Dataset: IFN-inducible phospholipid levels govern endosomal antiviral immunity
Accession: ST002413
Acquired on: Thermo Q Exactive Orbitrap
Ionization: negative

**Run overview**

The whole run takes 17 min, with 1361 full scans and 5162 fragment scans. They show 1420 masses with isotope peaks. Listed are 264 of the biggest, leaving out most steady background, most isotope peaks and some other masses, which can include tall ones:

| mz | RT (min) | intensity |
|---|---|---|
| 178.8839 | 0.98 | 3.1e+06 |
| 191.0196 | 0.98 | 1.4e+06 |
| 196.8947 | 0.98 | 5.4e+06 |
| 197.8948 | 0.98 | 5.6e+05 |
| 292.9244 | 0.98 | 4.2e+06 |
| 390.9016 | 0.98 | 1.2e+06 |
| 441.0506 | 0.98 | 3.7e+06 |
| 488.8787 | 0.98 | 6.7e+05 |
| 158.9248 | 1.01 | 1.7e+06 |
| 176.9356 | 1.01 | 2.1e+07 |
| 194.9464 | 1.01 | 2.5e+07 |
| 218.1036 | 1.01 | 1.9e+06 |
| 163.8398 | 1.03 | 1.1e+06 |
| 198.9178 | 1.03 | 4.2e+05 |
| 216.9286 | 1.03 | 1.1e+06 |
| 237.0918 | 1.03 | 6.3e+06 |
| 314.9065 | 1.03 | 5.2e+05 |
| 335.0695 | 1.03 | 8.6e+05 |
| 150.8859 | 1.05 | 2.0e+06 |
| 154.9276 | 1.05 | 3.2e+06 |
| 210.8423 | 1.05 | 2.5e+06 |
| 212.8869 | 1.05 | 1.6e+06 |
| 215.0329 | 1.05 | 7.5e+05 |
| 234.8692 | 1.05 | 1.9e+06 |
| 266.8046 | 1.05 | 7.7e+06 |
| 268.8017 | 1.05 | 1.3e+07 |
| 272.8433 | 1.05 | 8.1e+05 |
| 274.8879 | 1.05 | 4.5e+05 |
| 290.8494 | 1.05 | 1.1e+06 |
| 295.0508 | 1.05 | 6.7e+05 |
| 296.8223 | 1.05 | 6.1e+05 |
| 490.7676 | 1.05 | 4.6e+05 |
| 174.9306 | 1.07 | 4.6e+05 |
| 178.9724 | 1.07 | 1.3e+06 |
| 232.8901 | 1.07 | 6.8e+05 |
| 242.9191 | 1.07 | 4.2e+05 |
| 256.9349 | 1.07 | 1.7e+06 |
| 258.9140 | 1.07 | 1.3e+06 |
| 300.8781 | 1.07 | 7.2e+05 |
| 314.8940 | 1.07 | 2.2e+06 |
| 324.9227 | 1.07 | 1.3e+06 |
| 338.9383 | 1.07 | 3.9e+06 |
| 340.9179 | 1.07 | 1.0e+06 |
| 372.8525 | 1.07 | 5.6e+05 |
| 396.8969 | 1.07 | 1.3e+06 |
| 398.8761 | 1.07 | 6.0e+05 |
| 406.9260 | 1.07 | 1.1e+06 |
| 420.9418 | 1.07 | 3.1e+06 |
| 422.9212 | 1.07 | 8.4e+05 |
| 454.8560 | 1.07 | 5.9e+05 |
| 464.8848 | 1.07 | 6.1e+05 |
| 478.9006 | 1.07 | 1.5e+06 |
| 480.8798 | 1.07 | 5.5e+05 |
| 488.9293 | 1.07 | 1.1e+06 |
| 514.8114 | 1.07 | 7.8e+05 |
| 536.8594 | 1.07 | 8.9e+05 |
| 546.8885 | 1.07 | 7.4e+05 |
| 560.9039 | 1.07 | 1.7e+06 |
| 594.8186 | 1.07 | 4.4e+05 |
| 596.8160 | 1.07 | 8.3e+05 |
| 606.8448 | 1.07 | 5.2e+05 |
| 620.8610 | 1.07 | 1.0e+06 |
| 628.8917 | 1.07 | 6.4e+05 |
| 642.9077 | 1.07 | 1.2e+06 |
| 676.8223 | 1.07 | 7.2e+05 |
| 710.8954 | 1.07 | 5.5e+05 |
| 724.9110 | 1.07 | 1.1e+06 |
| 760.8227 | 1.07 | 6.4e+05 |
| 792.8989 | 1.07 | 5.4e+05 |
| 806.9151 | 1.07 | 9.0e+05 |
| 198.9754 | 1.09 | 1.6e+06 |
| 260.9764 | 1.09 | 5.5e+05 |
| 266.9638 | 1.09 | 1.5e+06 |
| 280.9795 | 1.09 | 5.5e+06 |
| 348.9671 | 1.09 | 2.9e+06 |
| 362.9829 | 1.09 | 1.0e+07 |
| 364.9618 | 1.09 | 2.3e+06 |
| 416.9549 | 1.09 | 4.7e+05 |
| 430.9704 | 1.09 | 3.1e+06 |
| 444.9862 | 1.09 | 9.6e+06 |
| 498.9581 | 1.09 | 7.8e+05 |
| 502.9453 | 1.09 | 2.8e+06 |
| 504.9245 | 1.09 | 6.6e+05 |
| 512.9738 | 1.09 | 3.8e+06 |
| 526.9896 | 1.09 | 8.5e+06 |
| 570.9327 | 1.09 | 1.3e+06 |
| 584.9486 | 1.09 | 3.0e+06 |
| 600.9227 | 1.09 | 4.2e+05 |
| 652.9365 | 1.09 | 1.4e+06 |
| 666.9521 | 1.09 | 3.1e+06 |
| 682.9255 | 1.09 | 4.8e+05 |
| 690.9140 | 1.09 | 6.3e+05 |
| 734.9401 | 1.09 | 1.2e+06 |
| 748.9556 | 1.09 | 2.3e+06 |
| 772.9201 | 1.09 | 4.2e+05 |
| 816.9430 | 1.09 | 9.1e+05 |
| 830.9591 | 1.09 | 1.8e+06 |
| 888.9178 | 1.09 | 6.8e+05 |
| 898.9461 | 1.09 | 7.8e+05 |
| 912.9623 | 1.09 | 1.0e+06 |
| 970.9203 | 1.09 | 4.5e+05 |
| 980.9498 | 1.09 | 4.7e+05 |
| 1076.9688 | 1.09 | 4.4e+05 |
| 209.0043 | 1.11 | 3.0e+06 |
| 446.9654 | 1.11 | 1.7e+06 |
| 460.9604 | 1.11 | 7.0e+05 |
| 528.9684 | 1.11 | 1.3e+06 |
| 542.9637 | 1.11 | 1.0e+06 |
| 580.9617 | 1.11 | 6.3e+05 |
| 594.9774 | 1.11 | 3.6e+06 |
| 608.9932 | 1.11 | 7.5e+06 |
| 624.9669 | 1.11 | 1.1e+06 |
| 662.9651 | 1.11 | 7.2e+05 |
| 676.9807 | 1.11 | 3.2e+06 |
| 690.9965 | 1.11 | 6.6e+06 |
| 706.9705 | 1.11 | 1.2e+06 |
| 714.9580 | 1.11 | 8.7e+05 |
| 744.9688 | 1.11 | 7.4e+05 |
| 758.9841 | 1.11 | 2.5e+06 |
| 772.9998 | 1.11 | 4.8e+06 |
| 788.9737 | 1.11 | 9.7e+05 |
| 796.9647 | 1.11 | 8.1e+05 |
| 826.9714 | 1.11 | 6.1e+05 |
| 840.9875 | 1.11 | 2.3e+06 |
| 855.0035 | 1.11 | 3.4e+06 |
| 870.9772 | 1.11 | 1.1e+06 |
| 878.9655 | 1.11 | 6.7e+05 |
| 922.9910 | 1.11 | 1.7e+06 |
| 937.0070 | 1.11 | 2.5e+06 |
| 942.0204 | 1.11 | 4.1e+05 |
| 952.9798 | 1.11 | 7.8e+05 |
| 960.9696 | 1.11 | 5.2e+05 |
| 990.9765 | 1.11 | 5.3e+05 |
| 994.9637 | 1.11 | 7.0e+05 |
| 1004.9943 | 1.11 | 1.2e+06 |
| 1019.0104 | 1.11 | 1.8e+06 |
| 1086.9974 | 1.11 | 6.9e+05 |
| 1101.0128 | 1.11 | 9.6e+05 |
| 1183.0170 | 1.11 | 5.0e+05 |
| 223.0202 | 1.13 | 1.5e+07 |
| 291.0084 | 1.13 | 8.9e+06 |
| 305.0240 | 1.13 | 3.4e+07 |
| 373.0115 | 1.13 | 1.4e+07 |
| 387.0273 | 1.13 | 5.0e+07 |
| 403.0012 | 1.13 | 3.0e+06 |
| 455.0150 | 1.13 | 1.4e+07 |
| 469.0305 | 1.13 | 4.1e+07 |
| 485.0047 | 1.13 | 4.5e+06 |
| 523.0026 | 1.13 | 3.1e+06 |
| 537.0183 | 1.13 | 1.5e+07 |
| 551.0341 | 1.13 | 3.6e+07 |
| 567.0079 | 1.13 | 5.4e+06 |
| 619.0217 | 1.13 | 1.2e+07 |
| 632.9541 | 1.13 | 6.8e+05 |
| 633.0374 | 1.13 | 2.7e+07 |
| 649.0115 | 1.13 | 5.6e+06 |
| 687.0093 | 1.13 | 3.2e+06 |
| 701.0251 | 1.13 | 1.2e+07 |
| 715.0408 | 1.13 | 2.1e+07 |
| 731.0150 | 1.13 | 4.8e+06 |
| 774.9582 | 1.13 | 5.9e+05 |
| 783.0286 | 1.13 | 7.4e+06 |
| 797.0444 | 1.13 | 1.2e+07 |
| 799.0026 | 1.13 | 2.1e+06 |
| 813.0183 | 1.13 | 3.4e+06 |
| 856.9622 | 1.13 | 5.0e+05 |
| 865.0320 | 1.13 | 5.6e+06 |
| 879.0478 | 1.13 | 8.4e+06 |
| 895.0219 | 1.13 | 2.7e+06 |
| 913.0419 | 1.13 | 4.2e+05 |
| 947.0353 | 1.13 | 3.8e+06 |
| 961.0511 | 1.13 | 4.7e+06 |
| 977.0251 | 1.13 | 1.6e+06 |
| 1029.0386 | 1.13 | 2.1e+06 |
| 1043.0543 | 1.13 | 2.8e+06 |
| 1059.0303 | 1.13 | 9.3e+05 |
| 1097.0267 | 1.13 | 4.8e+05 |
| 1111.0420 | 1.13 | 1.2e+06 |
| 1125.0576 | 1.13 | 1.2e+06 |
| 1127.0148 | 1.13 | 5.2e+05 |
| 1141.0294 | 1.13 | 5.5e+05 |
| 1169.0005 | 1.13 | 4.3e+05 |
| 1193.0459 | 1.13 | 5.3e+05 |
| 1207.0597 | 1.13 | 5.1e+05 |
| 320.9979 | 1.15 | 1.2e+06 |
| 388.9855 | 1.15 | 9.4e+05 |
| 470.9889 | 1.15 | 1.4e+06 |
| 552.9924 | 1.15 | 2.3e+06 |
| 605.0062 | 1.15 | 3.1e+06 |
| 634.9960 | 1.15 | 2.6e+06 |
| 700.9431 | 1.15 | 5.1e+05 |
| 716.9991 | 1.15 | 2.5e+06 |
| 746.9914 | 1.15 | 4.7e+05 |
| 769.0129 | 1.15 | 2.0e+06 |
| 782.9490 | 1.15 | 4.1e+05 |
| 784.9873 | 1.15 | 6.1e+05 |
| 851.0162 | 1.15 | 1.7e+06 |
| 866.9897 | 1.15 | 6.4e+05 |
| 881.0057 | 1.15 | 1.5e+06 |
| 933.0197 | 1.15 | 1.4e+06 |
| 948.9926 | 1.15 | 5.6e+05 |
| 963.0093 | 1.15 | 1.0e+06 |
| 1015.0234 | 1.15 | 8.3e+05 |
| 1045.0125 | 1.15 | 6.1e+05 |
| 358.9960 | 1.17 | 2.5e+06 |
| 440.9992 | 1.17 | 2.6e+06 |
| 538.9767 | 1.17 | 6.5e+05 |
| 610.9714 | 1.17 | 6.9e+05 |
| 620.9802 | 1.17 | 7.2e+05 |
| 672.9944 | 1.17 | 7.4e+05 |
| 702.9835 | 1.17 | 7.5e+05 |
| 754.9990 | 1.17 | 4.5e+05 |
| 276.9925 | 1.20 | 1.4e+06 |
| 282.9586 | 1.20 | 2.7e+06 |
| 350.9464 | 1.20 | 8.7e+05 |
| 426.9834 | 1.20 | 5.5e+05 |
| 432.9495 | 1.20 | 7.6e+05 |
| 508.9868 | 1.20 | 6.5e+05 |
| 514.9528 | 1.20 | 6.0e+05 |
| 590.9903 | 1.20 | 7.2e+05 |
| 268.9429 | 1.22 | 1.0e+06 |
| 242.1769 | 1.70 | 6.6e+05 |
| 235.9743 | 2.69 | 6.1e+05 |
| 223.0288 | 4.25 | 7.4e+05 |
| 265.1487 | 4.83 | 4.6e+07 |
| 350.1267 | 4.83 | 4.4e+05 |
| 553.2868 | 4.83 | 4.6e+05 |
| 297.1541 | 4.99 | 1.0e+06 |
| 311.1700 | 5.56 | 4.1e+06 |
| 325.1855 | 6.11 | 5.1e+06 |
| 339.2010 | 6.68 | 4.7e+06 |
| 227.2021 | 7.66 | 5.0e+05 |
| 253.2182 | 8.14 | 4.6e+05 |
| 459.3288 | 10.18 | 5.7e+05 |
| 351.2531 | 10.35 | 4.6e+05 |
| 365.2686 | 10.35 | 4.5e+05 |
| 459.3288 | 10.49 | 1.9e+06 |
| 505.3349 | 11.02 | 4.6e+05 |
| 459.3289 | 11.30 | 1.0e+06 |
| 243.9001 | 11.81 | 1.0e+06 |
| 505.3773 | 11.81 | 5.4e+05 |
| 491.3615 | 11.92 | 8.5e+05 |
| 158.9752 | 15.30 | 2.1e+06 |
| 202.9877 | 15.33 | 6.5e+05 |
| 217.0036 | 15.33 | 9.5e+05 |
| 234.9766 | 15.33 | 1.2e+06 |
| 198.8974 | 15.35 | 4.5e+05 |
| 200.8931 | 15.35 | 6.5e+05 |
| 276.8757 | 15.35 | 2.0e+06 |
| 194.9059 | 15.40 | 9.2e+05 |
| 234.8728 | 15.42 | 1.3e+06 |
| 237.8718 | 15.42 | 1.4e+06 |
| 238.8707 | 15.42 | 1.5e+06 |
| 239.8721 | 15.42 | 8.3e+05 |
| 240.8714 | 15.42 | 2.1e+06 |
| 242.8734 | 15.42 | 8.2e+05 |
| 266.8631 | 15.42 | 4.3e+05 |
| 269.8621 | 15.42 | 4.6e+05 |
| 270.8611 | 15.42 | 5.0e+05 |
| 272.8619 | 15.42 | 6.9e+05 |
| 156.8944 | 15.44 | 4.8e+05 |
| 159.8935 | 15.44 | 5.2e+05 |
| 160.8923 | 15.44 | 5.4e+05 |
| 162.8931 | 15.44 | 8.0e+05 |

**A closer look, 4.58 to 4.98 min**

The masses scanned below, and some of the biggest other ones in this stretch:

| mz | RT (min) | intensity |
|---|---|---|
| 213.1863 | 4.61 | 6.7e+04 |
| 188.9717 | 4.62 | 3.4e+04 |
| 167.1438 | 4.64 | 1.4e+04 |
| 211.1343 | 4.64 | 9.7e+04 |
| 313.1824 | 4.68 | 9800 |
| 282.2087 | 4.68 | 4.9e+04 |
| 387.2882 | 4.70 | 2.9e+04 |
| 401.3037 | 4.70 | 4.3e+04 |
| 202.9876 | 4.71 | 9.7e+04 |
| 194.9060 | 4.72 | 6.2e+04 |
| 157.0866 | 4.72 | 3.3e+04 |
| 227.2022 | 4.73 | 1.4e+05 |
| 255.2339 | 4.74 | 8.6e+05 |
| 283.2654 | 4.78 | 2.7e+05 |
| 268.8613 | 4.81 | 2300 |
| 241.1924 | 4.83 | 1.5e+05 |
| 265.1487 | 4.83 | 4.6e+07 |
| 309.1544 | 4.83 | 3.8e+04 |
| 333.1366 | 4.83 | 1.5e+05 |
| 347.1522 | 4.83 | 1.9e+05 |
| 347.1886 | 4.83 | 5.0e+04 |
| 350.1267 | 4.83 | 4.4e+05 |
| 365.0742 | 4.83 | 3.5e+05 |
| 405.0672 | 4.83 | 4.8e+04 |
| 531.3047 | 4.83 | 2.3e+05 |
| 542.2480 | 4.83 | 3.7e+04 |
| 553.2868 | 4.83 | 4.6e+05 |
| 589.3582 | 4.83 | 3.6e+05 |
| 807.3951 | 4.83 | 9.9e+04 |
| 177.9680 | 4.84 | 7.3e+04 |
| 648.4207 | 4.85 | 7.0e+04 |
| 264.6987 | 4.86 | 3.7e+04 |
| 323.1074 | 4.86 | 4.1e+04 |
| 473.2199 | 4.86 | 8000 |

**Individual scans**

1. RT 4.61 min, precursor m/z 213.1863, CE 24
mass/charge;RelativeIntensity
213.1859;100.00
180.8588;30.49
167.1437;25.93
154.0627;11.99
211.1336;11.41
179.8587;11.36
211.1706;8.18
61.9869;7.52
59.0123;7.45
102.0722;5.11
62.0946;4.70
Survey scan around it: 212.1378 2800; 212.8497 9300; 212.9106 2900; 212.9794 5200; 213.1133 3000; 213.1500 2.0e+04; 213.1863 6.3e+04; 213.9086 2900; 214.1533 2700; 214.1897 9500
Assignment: Tentative composition C13H25O2-.

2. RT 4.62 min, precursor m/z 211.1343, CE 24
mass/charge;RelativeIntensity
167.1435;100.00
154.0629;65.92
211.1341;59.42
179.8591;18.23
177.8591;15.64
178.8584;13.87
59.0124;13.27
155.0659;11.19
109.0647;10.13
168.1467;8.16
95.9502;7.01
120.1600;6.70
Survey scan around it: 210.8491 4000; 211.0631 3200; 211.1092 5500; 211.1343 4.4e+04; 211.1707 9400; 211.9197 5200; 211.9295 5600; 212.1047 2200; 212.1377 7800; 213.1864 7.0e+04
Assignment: Likely formula C12H20O3 ([M-H]-, ion C12H19O3-). A better scan would help confirm this. (p = 0.92).
Peak assignments:
- 109.0647 C7H9O- loss of C5H10O2
- 167.1435 C11H19O- loss of CO2
- 211.1341 C12H19O3- (precursor)
Structure candidates for C12H20O3 [M-H]-, most likely first:
- 2-tert-butyl-5,5-dimethyl-4-oxohex-2-enoic acid, CC(C)(C)C(=O)C=C(C(=O)O)C(C)(C)C 0.05
- 3,3-bis(2-methylpropyl)oxolane-2,5-dione, CC(C)CC1(CC(C)C)CC(=O)OC1=O 0.05
- 3,5-ditert-butyl-5-hydroxyfuran-2-one, CC(C)(C)C1=CC(O)(C(C)(C)C)OC1=O 0.05
- 3,4-ditert-butyloxolane-2,5-dione, CC(C)(C)C1C(=O)OC(=O)C1C(C)(C)C 0.03
- something else 0.82

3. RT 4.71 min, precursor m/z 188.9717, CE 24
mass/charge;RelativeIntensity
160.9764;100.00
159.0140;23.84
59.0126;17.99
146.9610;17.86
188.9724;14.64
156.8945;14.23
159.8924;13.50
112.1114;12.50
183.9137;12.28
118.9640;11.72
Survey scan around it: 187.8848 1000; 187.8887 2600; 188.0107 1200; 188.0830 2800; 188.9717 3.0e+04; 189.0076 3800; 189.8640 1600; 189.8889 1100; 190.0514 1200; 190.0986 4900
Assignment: Precursor loses CO to 160.9764, C2H2O to 146.9610.

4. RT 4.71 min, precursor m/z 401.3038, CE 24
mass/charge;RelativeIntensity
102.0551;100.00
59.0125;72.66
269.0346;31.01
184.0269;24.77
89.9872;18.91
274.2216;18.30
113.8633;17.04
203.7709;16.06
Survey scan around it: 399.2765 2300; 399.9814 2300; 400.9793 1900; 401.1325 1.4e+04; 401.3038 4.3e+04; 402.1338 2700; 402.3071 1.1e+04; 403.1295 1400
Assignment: No confident match or formula.

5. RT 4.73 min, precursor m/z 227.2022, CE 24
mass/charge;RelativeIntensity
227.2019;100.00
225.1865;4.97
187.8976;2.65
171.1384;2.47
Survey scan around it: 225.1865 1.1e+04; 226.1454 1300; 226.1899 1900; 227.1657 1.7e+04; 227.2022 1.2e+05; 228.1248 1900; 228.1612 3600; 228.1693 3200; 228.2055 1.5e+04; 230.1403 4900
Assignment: Likely formula C14H28O2 ([M-H]-, ion C14H27O2-).

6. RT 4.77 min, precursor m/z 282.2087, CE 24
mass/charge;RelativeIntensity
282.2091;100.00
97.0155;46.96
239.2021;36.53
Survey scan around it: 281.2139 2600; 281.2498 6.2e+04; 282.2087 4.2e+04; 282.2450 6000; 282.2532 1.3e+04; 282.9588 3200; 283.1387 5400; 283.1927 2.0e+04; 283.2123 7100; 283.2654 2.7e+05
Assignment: Tentative composition C16H28NO3-.

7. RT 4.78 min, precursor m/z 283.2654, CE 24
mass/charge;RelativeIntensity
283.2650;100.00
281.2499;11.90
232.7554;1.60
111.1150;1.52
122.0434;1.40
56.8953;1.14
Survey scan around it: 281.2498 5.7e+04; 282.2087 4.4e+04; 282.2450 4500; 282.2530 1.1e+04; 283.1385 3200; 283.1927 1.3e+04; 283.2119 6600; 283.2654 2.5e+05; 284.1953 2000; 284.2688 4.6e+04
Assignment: Likely formula C18H36O2 ([M-H]-, ion C18H35O2-).

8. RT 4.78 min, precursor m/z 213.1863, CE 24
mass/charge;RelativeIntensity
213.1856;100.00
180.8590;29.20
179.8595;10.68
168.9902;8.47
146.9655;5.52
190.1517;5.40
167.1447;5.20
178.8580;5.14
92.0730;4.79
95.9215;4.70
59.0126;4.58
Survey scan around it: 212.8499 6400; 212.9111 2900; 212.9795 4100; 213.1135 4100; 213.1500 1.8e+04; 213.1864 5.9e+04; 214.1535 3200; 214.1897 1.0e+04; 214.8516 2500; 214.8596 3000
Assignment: Tentative composition C13H25O2-. A better scan would help confirm this.

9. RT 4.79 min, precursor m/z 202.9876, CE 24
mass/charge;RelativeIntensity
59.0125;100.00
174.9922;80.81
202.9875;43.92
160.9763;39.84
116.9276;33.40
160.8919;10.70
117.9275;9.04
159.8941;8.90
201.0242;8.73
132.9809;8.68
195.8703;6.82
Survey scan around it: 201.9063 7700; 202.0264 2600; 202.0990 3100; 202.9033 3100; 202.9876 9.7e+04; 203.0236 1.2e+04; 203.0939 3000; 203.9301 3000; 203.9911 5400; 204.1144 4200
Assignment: Precursor loses CO to 174.9922, C2H2O to 160.9763. Ranked ion formulas (unconfirmed): C3H9O6P2-, score 0.60. If right, neutral C3H10O6P2, [M-H]-. Under C3H9O6P2-: fragment formulas: 174.9922 C2H9O5P2-, 160.9763 CH7O5P2-, 59.0125 C2H3O2-.

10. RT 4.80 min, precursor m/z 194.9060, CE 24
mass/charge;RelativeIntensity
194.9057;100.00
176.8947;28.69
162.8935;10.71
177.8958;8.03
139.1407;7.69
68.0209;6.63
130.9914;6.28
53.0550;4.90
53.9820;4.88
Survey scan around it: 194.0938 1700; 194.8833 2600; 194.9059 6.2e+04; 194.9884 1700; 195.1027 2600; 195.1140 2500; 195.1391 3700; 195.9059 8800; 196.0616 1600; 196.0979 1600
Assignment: Reads as inorganic or metal-containing ion. (p = 0.80)

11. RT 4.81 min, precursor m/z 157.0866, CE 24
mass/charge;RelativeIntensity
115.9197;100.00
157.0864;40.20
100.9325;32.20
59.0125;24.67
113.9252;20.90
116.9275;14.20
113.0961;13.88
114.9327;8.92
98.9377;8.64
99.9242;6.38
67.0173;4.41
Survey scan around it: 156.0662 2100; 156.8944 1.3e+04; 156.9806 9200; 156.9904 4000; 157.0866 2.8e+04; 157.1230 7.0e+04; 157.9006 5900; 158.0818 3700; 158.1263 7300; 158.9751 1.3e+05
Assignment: No confident match or formula. The spectrum may be mixed.

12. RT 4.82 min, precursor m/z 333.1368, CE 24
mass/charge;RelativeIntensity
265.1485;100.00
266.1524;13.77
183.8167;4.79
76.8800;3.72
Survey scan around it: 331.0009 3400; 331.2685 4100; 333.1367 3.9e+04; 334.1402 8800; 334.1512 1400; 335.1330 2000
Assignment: [M-H+HCOONa]- of C12H26O4S; probably Dodecyl sulfate, CCCCCCCCCCCCOS(=O)(=O)O or a near isomer. (p = 0.85). Class: Organic sulfuric acids and derivatives. Another ion of the same compound would help confirm this.
Peak assignments:
- 265.1485 C12H25O4S- loss of CHNaO2

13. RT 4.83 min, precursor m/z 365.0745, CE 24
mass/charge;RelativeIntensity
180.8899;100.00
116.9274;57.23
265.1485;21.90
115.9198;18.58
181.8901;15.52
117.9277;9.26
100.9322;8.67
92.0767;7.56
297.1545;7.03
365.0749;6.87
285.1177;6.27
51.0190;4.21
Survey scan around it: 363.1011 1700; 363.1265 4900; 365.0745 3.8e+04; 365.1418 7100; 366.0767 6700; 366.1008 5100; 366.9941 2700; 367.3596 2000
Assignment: Reads as inorganic or metal-containing ion. (p = 0.80)

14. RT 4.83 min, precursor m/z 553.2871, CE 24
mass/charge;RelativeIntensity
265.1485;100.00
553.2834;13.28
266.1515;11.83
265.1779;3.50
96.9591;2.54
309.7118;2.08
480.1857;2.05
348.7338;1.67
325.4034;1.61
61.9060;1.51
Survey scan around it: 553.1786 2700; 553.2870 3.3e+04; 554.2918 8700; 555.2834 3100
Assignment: Comes out with scan 12, and the two masses fit one molecule, C12H26O4S, as [M-H+HCOONa]- there and [2M+Na-2H]- here. So this ion is probably C24H50NaO8S2-.
Peak assignments:
- 265.1485 C12H25O4S-
- 553.2834 C24H50NaO8S2- (precursor)

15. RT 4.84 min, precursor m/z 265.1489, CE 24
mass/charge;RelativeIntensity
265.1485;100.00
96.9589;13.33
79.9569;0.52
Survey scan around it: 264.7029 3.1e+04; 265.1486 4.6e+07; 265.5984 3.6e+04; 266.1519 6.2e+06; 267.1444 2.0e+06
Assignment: Appears at about the same time as scan 12, and together they fit one molecule, C12H26O4S, as [M-H+HCOONa]- there and [M-H]- here. [M-H]- of C12H26O4S: Dodecyl sulfate, CCCCCCCCCCCCOS(=O)(=O)O, or an isomer much like it. (p = 0.91). Class: Organic sulfuric acids and derivatives.
Peak assignments:
- 96.9589 HO4S- loss of C12H24
- 265.1485 C12H25O4S- (precursor)

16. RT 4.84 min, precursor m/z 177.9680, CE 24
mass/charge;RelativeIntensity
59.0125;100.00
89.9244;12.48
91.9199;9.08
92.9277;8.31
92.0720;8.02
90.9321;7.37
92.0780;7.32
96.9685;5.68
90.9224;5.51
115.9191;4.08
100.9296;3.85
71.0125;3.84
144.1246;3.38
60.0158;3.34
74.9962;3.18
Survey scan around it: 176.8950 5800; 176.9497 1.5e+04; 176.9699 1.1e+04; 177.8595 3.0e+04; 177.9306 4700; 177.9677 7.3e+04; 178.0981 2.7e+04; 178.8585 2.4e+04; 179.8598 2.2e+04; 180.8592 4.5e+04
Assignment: Reads as inorganic or metal-containing ion. (p = 0.80)

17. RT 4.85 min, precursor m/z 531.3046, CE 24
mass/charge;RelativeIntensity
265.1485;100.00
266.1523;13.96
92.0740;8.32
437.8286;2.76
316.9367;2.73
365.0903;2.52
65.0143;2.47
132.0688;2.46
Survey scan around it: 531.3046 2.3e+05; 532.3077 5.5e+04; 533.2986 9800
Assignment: Elutes with scan 12, and the two masses fit one molecule, C12H26O4S, as [M-H+HCOONa]- there and [2M-H]- here. The ion is then C24H51O8S2-.
Peak assignments:
- 265.1485 C12H25O4S-

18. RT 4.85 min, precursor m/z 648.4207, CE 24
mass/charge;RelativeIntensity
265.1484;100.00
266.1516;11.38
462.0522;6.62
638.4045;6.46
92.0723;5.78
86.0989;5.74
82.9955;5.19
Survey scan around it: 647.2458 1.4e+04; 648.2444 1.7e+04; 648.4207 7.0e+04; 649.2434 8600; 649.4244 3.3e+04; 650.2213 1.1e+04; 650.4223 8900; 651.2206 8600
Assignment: No annotation.

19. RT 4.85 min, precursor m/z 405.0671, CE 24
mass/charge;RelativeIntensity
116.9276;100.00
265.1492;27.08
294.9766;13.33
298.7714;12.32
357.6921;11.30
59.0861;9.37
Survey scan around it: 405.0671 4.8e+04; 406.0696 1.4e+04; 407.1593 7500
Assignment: Reads as inorganic or metal-containing ion. (p = 0.65)

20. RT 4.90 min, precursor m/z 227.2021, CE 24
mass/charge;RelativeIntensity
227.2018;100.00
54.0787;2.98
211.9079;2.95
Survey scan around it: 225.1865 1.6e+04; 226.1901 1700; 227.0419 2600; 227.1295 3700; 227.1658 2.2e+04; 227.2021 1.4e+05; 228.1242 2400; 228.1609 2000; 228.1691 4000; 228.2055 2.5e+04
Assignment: Composition C14H27O2-; not identified further. A better scan would help confirm this.

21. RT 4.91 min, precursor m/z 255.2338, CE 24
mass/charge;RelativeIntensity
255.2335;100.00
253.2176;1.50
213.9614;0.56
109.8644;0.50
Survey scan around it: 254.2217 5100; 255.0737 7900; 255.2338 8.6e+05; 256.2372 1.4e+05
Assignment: Likely formula C16H32O2 ([M-H]-, ion C16H31O2-).

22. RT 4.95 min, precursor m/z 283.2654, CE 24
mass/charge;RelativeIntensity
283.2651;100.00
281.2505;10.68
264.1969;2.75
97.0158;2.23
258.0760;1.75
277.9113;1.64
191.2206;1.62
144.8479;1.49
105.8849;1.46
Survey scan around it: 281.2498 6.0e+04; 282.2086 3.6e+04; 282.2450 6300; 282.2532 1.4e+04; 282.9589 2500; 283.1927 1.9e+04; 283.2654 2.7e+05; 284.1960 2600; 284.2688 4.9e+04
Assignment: Likely formula C18H36O2 ([M-H]-, ion C18H35O2-).

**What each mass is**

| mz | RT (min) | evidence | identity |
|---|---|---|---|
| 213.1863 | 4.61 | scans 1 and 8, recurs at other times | tentatively C13H25O2- (perhaps background, or a peak's tail) |
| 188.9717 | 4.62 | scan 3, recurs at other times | unlabelled (perhaps background, or a peak's tail) |
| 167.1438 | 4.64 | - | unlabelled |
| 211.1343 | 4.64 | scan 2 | probably C12H20O3 [M-H]- |
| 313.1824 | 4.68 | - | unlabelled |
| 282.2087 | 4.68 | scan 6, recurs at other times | tentatively C16H28NO3- (perhaps background, or a peak's tail) |
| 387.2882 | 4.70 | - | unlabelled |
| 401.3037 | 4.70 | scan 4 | unlabelled |
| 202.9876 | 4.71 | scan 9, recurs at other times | unlabelled (perhaps background, or a peak's tail) |
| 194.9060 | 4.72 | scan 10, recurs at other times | probably an inorganic or metal-containing ion (perhaps background, or a peak's tail) |
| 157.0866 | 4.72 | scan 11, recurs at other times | unlabelled (perhaps background, or a peak's tail) |
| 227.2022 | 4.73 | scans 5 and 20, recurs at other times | probably C14H28O2 [M-H]- (perhaps background, or a peak's tail) |
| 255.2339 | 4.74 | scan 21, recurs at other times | probably C16H32O2 [M-H]- (perhaps background, or a peak's tail) |
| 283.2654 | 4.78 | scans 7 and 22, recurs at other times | probably C18H36O2 [M-H]- (perhaps background, or a peak's tail) |
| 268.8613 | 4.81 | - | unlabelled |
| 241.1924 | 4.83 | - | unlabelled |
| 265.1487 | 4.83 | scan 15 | Dodecyl sulfate or an isomer, C12H26O4S [M-H]-, usually a lab contaminant |
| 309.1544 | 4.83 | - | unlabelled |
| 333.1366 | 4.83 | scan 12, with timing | probably [M-H+HCOONa]- of the molecule that gives 265.1487 (Dodecyl sulfate or an isomer), usually a lab contaminant |
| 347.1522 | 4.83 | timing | probably [M-H+CH3COONa]- of the molecule that gives 265.1487 (Dodecyl sulfate or an isomer), usually a lab contaminant |
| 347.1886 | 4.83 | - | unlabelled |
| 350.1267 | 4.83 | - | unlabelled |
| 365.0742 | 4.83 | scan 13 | probably an inorganic or metal-containing ion |
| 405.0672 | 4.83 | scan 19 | probably an inorganic or metal-containing ion |
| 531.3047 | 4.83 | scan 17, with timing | probably [2M-H]- of the molecule that gives 265.1487 (Dodecyl sulfate or an isomer), usually a lab contaminant |
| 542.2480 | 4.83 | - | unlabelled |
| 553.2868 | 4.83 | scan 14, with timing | probably [2M+Na-2H]- of the molecule that gives 265.1487 (Dodecyl sulfate or an isomer), usually a lab contaminant |
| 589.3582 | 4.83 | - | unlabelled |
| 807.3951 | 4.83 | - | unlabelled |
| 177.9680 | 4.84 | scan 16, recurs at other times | probably an inorganic or metal-containing ion (perhaps background, or a peak's tail) |
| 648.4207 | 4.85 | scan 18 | unlabelled |
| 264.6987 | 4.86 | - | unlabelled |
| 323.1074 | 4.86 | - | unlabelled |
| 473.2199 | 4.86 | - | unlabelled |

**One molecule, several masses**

- At 4.83 min, 5 masses probably come from one molecule, Dodecyl sulfate or an isomer (C12H26O4S), usually a lab contaminant: 265.1487 [M-H]-, 333.1366 [M-H+HCOONa]-, 347.1522 [M-H+CH3COONa]-, 531.3047 [2M-H]- and 553.2868 [2M+Na-2H]-.